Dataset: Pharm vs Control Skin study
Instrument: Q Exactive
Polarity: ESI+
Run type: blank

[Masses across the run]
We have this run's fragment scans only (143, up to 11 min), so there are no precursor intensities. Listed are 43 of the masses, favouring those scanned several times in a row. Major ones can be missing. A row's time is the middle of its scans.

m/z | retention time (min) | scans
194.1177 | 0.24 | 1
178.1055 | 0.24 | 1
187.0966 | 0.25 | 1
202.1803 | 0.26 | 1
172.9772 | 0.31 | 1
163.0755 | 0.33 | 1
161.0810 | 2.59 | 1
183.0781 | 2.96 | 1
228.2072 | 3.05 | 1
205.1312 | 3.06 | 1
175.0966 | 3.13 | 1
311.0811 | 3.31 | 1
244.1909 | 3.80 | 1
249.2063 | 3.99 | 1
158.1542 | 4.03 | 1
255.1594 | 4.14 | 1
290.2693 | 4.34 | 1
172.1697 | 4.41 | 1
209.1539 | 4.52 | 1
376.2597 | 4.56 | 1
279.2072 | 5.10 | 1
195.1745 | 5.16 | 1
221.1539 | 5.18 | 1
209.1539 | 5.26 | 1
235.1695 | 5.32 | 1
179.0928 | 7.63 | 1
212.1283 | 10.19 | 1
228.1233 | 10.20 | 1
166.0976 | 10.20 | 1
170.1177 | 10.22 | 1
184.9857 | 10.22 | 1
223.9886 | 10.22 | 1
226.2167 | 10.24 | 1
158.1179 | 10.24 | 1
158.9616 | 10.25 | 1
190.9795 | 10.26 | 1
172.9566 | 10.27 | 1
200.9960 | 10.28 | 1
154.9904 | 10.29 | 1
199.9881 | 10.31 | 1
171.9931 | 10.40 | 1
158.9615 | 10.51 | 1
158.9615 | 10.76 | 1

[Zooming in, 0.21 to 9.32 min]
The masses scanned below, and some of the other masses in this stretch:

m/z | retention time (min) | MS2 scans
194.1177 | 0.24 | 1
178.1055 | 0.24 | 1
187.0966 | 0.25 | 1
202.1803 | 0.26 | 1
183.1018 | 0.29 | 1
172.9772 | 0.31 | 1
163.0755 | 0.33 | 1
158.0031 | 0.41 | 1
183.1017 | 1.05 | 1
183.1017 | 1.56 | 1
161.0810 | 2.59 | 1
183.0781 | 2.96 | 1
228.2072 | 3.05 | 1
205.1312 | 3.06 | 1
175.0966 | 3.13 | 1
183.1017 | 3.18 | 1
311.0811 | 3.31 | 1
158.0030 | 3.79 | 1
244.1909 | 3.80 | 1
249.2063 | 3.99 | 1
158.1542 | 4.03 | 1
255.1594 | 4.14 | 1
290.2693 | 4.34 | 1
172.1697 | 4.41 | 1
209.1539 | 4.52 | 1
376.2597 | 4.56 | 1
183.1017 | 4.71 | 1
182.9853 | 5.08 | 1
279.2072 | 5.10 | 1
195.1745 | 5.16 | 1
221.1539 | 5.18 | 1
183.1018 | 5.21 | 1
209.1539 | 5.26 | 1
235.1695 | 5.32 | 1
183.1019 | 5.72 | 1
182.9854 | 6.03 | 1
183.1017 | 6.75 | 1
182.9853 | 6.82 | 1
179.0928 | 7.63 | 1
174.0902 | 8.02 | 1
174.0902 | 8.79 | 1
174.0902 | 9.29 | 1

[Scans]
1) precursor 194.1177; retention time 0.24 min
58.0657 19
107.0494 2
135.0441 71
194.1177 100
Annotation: [M]+ of C11H16NO2; best candidate, uncertain: (4-carboxyphenyl)methyl-trimethylazanium, C[N+](C)(C)Cc1ccc(C(=O)O)cc1.
Peak assignments: 194.1177 C11H16NO2+ (precursor); 135.0441 C8H7O2+ (C3H9N lost); 58.0657 C3H8N+
Ranked candidates for C11H16NO2 [M]+: (4-carboxyphenyl)methyl-trimethylazanium, C[N+](C)(C)Cc1ccc(C(=O)O)cc1 (58%); (3-carboxyphenyl)methyl-trimethylazanium, C[N+](C)(C)Cc1cccc(C(=O)O)c1 (6%); none of these (36%)

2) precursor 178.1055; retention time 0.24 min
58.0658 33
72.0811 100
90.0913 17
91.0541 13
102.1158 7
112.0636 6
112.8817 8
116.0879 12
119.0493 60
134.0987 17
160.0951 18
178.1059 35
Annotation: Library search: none. Formula: undetermined. Precursor loses H2O to 160.0951. Low-mass fragments fit 90.0913 C4H12NO+.

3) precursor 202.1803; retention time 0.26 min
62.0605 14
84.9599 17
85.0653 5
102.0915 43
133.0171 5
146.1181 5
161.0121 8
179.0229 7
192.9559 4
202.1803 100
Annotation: [M+H]+ of C11H23NO2; best candidate, uncertain: 4-Hydroxy-1-(2-hydroxyethyl)-2,2,6,6-tetramethylpiperidine, CC1(C)CC(O)CC(C)(C)N1CCO.
Peak assignments: 202.1803 C11H24NO2+ (precursor); 146.1181 C7H16NO2+ (C4H8 lost); 102.0915 C5H12NO+; 85.0653 C5H9O+; 62.0605 C2H8NO+
Ranked candidates for C11H23NO2 [M+H]+: 4-Hydroxy-1-(2-hydroxyethyl)-2,2,6,6-tetramethylpiperidine, CC1(C)CC(O)CC(C)(C)N1CCO (65%); none of these (35%)

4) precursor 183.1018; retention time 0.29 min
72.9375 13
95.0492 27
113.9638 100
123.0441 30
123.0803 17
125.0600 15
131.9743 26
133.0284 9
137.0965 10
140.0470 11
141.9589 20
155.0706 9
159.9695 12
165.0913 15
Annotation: C10H15O3+; most likely C10H14O3 as [M+H]+. No structure assigned. Some main peaks are unassigned, so the spectrum may be mixed.

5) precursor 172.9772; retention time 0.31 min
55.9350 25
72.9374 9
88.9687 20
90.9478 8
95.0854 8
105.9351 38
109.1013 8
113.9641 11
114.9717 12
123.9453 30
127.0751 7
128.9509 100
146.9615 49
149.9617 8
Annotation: Reads as inorganic or metal-containing ion.

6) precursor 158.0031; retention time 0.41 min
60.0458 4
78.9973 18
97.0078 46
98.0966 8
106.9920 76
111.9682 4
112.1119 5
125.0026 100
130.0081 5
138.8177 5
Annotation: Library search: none. Formula: undetermined.

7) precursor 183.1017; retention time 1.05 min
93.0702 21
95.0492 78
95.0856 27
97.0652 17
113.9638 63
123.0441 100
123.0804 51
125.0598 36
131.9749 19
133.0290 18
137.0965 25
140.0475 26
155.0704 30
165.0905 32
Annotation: C10H15O3+; most likely C10H14O3 as [M+H]+. No structure assigned.
Peak assignments: 165.0905 C10H13O2+ (H2O lost); 155.0704 C8H11O3+ (C2H4 lost); 140.0475 C7H8O3+•; 137.0965 C9H13O+ (CH2O2 lost); 125.0598 C7H9O2+ (C3H6O lost); 123.0804 C8H11O+ (C2H4O2 lost); 123.0441 C7H7O2+ (C3H8O lost); 97.0652 C6H9O+ (C4H6O2 lost); 95.0856 C7H11+ (C3H4O3 lost); 95.0492 C6H7O+ (C4H8O2 lost); 93.0702 C7H9+ (C3H6O3 lost)

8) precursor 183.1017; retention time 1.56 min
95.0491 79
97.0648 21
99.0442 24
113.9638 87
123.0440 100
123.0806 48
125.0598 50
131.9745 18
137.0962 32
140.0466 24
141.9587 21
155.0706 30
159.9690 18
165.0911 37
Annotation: C10H15O3+; most likely C10H14O3 as [M+H]+. No structure assigned.
Peak assignments: 165.0911 C10H13O2+ (H2O lost); 155.0706 C8H11O3+ (C2H4 lost); 140.0466 C7H8O3+•; 137.0962 C9H13O+ (CH2O2 lost); 125.0598 C7H9O2+ (C3H6O lost); 123.0806 C8H11O+ (C2H4O2 lost); 123.0440 C7H7O2+ (C3H8O lost); 99.0442 C5H7O2+ (C5H8O lost); 97.0648 C6H9O+ (C4H6O2 lost); 95.0491 C6H7O+ (C4H8O2 lost)

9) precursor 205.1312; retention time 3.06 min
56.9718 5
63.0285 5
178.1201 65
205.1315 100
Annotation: C10H18N2NaO+; most likely C10H18N2O as [M+Na]+. No structure assigned.
Peak assignments: 205.1315 C10H18N2NaO+ (precursor); 178.1201 C9H17NNaO+ (HCN lost)

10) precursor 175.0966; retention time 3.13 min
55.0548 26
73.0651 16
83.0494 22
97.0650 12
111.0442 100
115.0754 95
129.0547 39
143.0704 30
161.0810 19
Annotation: Likely Dimethyl adipate, COC(=O)CCCCC(=O)OC (C8H14O4, [M+H]+).
Peak assignments: 161.0810 C7H13O4+ (CH2 lost); 143.0704 C7H11O3+ (CH4O lost); 129.0547 C6H9O3+ (C2H6O lost); 115.0754 C6H11O2+ (piece *CCCCC(=O)OC); 111.0442 C6H7O2+; 97.0650 C6H9O+ (C2H6O3 lost); 83.0494 C5H7O+ (C3H8O3 lost); 73.0651 C4H9O+; 55.0548 C4H7+
Ranked candidates for C8H14O4 [M+H]+: Dimethyl adipate, COC(=O)CCCCC(=O)OC (76%); none of these (24%)

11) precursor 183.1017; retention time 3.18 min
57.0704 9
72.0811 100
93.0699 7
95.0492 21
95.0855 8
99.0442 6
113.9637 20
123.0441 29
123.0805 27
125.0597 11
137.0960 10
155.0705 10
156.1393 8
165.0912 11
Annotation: Ion formula C10H15O3+; adduct and structure open. Some main peaks are unassigned, so the spectrum may be mixed.

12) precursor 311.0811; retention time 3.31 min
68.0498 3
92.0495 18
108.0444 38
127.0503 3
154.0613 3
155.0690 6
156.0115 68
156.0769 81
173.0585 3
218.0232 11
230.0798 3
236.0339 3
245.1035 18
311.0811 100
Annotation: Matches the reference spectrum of Sulfadimethoxine. Formula C12H14N4O4S, ion [M+H]+, structure n1c(NS(=O)(=O)c2ccc(N)cc2)cc(OC)nc1OC. The isomer Sulfadoxine (COc1ncnc(NS(=O)(=O)c2ccc(N)cc2)c1OC) fits about as well.
Peak assignments: 311.0811 C12H15N4O4S+ (precursor); 245.1035 C12H13N4O2+ (H2O2S lost); 218.0232 C6H8N3O4S+ (C6H7N lost); 156.0769 C6H10N3O2+; 156.0115 C6H6NO2S+; 154.0613 C6H8N3O2+; 127.0503 C5H7N2O2+; 108.0444 C6H6NO+; 92.0495 C6H6N+

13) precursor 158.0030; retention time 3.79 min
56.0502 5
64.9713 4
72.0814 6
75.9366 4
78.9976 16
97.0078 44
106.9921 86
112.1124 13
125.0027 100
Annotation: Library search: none. Formula: undetermined.

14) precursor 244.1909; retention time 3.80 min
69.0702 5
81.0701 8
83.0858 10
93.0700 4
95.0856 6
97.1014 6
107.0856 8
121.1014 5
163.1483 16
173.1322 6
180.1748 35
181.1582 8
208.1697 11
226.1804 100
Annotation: C13H26NO3+; most likely C13H25NO3 as [M+H]+. No structure assigned.
Peak assignments: 226.1804 C13H24NO2+ (H2O lost); 208.1697 C13H22NO+ (2 H2O lost); 181.1582 C12H21O+ (CH5NO2 lost); 180.1748 C12H22N+ (CH2O2 + H2O lost); 173.1322 C13H17+; 163.1483 C12H19+; 121.1014 C9H13+; 107.0856 C8H11+; 97.1014 C7H13+; 95.0856 C7H11+; 83.0858 C6H11+; 81.0701 C6H9+; 69.0702 C5H9+
Ranked candidates for C13H25NO3 [M+H]+: 13-amino-13-oxotridecanoic acid, NC(=O)CCCCCCCCCCCC(=O)O (in silico) (21%); none of these (79%)

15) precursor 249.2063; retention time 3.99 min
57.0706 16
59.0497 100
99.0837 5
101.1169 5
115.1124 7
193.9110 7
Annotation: C13H29O4+; most likely C13H28O4 as [M+H]+. No structure assigned.
Peak assignments: 115.1124 C7H15O+; 59.0497 C3H7O+; 57.0706 C4H9+
Ranked candidates for C13H28O4 [M+H]+: Tri(propylene glycol) butyl ether, CCCCOCC(C)OCC(C)OCC(C)O (11%); 2-[2-(2-butoxypropoxy)propoxy]propan-1-ol, CCCCOC(C)COC(C)COC(C)CO (4%); 3-[3-(3-butoxypropoxy)propoxy]propan-1-ol, CCCCOCCCOCCCOCCCO (3%); none of these (82%)

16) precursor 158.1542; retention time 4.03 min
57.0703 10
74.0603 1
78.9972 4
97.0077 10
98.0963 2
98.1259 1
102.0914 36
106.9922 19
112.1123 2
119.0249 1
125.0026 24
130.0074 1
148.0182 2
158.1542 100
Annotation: C9H20NO+; most likely C9H19NO as [M+H]+. No structure assigned.

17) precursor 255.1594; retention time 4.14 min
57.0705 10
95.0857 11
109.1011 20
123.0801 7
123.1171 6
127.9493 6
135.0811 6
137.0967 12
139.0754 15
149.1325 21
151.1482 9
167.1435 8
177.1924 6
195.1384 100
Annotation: C14H23O4+; most likely C14H22O4 as [M+H]+. No structure assigned.
Peak assignments: 195.1384 C12H19O2+ (C2H4O2 lost); 167.1435 C11H19O+ (C3H4O3 lost); 151.1482 C11H19+; 149.1325 C11H17+; 139.0754 C8H11O2+; 137.0967 C9H13O+; 135.0811 C9H11O+; 123.1171 C9H15+; 123.0801 C8H11O+; 109.1011 C8H13+; 95.0857 C7H11+; 57.0705 C4H9+

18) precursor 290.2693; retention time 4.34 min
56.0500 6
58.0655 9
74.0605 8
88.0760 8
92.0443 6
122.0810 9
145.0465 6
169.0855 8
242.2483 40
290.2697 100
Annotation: C16H36NO3+; most likely C16H35NO3 as [M+H]+. No structure assigned.
Peak assignments: 290.2697 C16H36NO3+ (precursor); 242.2483 C15H32NO+ (CH4O2 lost); 122.0810 C4H12NO3+; 88.0760 C4H10NO+; 74.0605 C3H8NO+; 58.0655 C3H8N+; 56.0500 C3H6N+
Ranked candidates for C16H35NO3 [M+H]+: N,N-bis(2-hydroxyethyl)dodecan-1-amine oxide, CCCCCCCCCCCC[N+]([O-])(CCO)CCO (49%); none of these (51%)

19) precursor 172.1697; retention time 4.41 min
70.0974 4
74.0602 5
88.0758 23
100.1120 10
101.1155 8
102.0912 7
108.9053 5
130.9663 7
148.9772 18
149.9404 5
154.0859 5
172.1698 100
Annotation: C10H22NO+; most likely C10H21NO as [M+H]+. No structure assigned.

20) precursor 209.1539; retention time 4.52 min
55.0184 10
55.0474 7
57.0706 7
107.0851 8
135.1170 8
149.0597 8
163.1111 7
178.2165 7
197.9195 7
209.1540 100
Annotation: Ion formula C13H21O2+; adduct and structure open.
Peak assignments: 209.1540 C13H21O2+ (precursor); 163.1111 C11H15O+ (C2H6O lost); 135.1170 C10H15+ (C3H6O2 lost); 107.0851 C8H11+; 57.0706 C4H9+; 55.0184 C3H3O+
Ranked candidates for C13H20O2 [M+H]+: Carvyl propionate, C=C(C)C1CC=C(C)C(OC(=O)CC)C1 (22%); ethyl 2,4,6-trimethylocta-2,4,6-trienoate, CC=C(C)C=C(C)C=C(C)C(=O)OCC (7%); ethyl 2-(3,3-dimethyl-2-bicyclo[2.2.1]heptanylidene)acetate, CCOC(=O)C=C1C2CCC(C2)C1(C)C (3%); none of these (68%)

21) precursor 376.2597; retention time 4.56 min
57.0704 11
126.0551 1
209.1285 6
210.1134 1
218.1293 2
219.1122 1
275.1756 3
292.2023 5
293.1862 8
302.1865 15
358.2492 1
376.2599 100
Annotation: Likely CC(C)(C)C(=O)Nc1cc(NC(=O)C(C)(C)C)cc(NC(=O)C(C)(C)C)c1 (C21H33N3O3, [M+H]+).
Peak assignments: 376.2599 C21H34N3O3+ (precursor); 358.2492 C21H32N3O2+ (H2O lost); 302.1865 C17H24N3O2+ (C4H10O lost); 293.1862 C16H25N2O3+ (C5H9N lost); 292.2023 C16H26N3O2+ (piece *Nc1cc(NC(=O)C(C)(C)C)cc(NC(=O)C(C)(C)C)c1); 275.1756 C16H23N2O2+ (piece *c1cc(NC(=O)C(C)(C)C)cc(NC(=O)C(C)(C)C)c1); 219.1122 C12H15N2O2+; 218.1293 C12H16N3O+; 210.1134 C11H16NO3+; 209.1285 C11H17N2O2+; 126.0551 C6H8NO2+; 57.0704 C4H9+ (piece *C(C)(C)C)
Ranked candidates for C21H33N3O3 [M+H]+: CC(C)(C)C(=O)Nc1cc(NC(=O)C(C)(C)C)cc(NC(=O)C(C)(C)C)c1 (74%); none of these (26%)

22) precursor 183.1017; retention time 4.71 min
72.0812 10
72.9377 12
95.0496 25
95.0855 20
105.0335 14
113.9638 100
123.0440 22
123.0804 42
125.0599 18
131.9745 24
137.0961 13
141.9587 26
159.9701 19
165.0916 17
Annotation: C10H15O3+; most likely C10H14O3 as [M+H]+. No structure assigned. Some main peaks are unassigned, so the spectrum may be mixed.

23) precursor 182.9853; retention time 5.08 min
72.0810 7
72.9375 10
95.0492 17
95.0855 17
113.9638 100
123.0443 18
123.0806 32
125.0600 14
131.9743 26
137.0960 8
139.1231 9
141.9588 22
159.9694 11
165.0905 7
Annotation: Probably not a sample metabolite as such: iron adduct ion, FeC5H7N2O2+. This scan alone may not settle the call.

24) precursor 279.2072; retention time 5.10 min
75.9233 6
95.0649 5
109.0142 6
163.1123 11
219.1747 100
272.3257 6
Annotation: Best ion formula, uncertain: C16H27N2O2+.
Peak assignments: 219.1747 C15H23O+ (CH4N2O lost); 163.1123 C11H15O+

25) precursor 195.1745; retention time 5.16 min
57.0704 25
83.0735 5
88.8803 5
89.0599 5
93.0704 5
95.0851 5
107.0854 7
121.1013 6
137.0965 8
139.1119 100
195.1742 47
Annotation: Ion formula C13H23O+; adduct and structure open.
Peak assignments: 195.1742 C13H23O+ (precursor); 139.1119 C9H15O+ (C4H8 lost); 137.0965 C9H13O+ (C4H10 lost); 121.1013 C9H13+ (C4H10O lost); 107.0854 C8H11+ (C5H12O lost); 95.0851 C7H11+; 93.0704 C7H9+; 57.0704 C4H9+

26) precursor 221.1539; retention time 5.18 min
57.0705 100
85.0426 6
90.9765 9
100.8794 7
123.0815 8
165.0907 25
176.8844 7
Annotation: Likely 2,6-Di-tert-butyl-1,4-benzoquinone, CC(C)(C)C1=CC(=O)C=C(C(C)(C)C)C1=O (C14H20O2, [M+H]+).
Peak assignments: 165.0907 C10H13O2+ (piece *C1=CC(=O)C=C(C(C)(C)C)C1=O); 123.0815 C8H11O+ (C6H10O lost); 57.0705 C4H9+ (piece *C(C)(C)C)
Ranked candidates for C14H20O2 [M+H]+: 2,6-Di-tert-butyl-1,4-benzoquinone, CC(C)(C)C1=CC(=O)C=C(C(C)(C)C)C1=O (79%); CC(C)(C)C1=CC(=O)C(C(C)(C)C)=CC1=O (8%); none of these (13%)

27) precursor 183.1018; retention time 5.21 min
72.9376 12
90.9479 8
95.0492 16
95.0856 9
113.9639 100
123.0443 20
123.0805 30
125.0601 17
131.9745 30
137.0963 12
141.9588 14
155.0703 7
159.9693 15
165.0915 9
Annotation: C10H15O3+; most likely C10H14O3 as [M+H]+. No structure assigned. Some main peaks are unassigned, so the spectrum may be mixed.

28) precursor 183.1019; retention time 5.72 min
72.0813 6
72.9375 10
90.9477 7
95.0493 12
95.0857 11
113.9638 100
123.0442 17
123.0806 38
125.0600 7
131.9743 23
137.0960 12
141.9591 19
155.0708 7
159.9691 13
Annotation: C10H15O3+; most likely C10H14O3 as [M+H]+. No structure assigned. Some main peaks are unassigned, so the spectrum may be mixed.

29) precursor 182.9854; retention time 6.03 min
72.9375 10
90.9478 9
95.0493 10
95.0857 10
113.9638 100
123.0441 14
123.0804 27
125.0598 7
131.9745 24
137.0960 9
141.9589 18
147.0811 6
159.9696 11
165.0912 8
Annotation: Reads as inorganic or metal-containing ion. This scan alone may not settle the call.

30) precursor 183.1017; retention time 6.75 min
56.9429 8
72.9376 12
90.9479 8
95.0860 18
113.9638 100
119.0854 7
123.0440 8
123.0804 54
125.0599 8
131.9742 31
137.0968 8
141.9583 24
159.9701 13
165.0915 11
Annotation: C10H15O3+; most likely C10H14O3 as [M+H]+. No structure assigned. Some main peaks are unassigned, so the spectrum may be mixed.

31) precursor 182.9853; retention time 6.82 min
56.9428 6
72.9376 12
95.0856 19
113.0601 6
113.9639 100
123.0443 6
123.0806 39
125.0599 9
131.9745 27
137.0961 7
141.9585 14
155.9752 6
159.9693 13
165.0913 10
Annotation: Reads as inorganic or metal-containing ion.

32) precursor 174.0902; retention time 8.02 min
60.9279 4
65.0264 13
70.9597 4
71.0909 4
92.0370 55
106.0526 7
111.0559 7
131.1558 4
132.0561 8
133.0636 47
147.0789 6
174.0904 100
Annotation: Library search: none. Formula: undetermined. Precursor loses HCN to 147.0789. Low-mass fragments fit 132.0561 C7H6N3+.

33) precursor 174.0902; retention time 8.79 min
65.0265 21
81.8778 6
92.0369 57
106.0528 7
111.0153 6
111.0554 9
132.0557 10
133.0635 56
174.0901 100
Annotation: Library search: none. Formula: undetermined. Low-mass fragments fit 132.0557 C7H6N3+.

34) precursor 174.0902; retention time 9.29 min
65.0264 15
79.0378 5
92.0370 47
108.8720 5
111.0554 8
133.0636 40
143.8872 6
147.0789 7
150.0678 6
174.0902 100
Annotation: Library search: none. Formula: undetermined. Precursor loses HCN to 147.0789.

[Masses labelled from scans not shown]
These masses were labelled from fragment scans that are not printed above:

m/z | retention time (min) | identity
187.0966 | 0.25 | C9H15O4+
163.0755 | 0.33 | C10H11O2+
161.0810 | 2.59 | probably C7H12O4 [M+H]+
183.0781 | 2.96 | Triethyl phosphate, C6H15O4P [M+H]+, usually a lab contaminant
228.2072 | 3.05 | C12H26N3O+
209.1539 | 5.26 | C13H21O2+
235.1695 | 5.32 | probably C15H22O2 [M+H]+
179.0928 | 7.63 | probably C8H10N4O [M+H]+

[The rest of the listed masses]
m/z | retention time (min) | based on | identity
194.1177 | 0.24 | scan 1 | tentatively (4-carboxyphenyl)methyl-trimethylazanium, C11H16NO2 [M]+, usually a lab contaminant
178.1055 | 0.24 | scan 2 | unassigned
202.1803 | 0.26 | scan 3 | tentatively 4-Hydroxy-1-(2-hydroxyethyl)-2,2,6,6-tetramethylpiperidine, C11H23NO2 [M+H]+, usually a lab contaminant
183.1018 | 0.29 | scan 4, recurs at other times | probably C10H14O3 [M+H]+ (the spectrum may be mixed) (perhaps background, or a peak's tail)
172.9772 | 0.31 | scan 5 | probably an inorganic or metal-containing ion
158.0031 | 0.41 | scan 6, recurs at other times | unassigned (perhaps background, or a peak's tail)
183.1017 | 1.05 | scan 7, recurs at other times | probably C10H14O3 [M+H]+ (perhaps background, or a peak's tail)
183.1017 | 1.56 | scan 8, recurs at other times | probably C10H14O3 [M+H]+ (perhaps background, or a peak's tail)
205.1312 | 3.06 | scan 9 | probably C10H18N2O [M+Na]+
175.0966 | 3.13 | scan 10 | likely Dimethyl adipate, C8H14O4 [M+H]+, usually a lab contaminant
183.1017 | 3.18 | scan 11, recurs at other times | probably C10H15O3+ (the spectrum may be mixed) (perhaps background, or a peak's tail)
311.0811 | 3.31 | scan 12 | putatively Sulfadimethoxine or an isomer, C12H14N4O4S [M+H]+, often an added standard
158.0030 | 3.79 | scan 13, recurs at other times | unassigned (perhaps background, or a peak's tail)
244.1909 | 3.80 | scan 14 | probably C13H25NO3 [M+H]+
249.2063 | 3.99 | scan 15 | probably C13H28O4 [M+H]+
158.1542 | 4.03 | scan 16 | probably C9H19NO [M+H]+
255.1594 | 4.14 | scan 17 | probably C14H22O4 [M+H]+
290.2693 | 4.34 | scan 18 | probably C16H35NO3 [M+H]+
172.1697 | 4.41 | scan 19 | probably C10H21NO [M+H]+
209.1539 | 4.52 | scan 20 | C13H21O2+
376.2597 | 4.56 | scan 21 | likely CC(C)(C)C(=O)Nc1cc(NC(=O)C(C)(C)C)cc(NC(=O)C(C)(C)C)c1, C21H33N3O3 [M+H]+, usually a lab contaminant
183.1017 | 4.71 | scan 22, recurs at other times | probably C10H14O3 [M+H]+ (the spectrum may be mixed) (perhaps background, or a peak's tail)
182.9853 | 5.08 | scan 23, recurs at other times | probably an iron adduct ion (perhaps background, or a peak's tail)
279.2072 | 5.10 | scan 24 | tentatively C16H27N2O2+
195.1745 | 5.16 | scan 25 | C13H23O+
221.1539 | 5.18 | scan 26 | likely 2,6-Di-tert-butyl-1,4-benzoquinone, C14H20O2 [M+H]+, usually a lab contaminant
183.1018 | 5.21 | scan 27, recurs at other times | probably C10H14O3 [M+H]+ (the spectrum may be mixed) (perhaps background, or a peak's tail)
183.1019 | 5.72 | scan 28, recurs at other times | probably C10H14O3 [M+H]+ (the spectrum may be mixed) (perhaps background, or a peak's tail)
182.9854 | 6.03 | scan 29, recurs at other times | probably an inorganic or metal-containing ion (perhaps background, or a peak's tail)
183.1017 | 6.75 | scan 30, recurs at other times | probably C10H14O3 [M+H]+ (the spectrum may be mixed) (perhaps background, or a peak's tail)
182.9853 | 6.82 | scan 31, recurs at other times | probably an inorganic or metal-containing ion (perhaps background, or a peak's tail)
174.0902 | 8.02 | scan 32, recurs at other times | unassigned (perhaps background, or a peak's tail)
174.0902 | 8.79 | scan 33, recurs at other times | unassigned (perhaps background, or a peak's tail)
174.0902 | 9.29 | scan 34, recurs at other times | unassigned (perhaps background, or a peak's tail)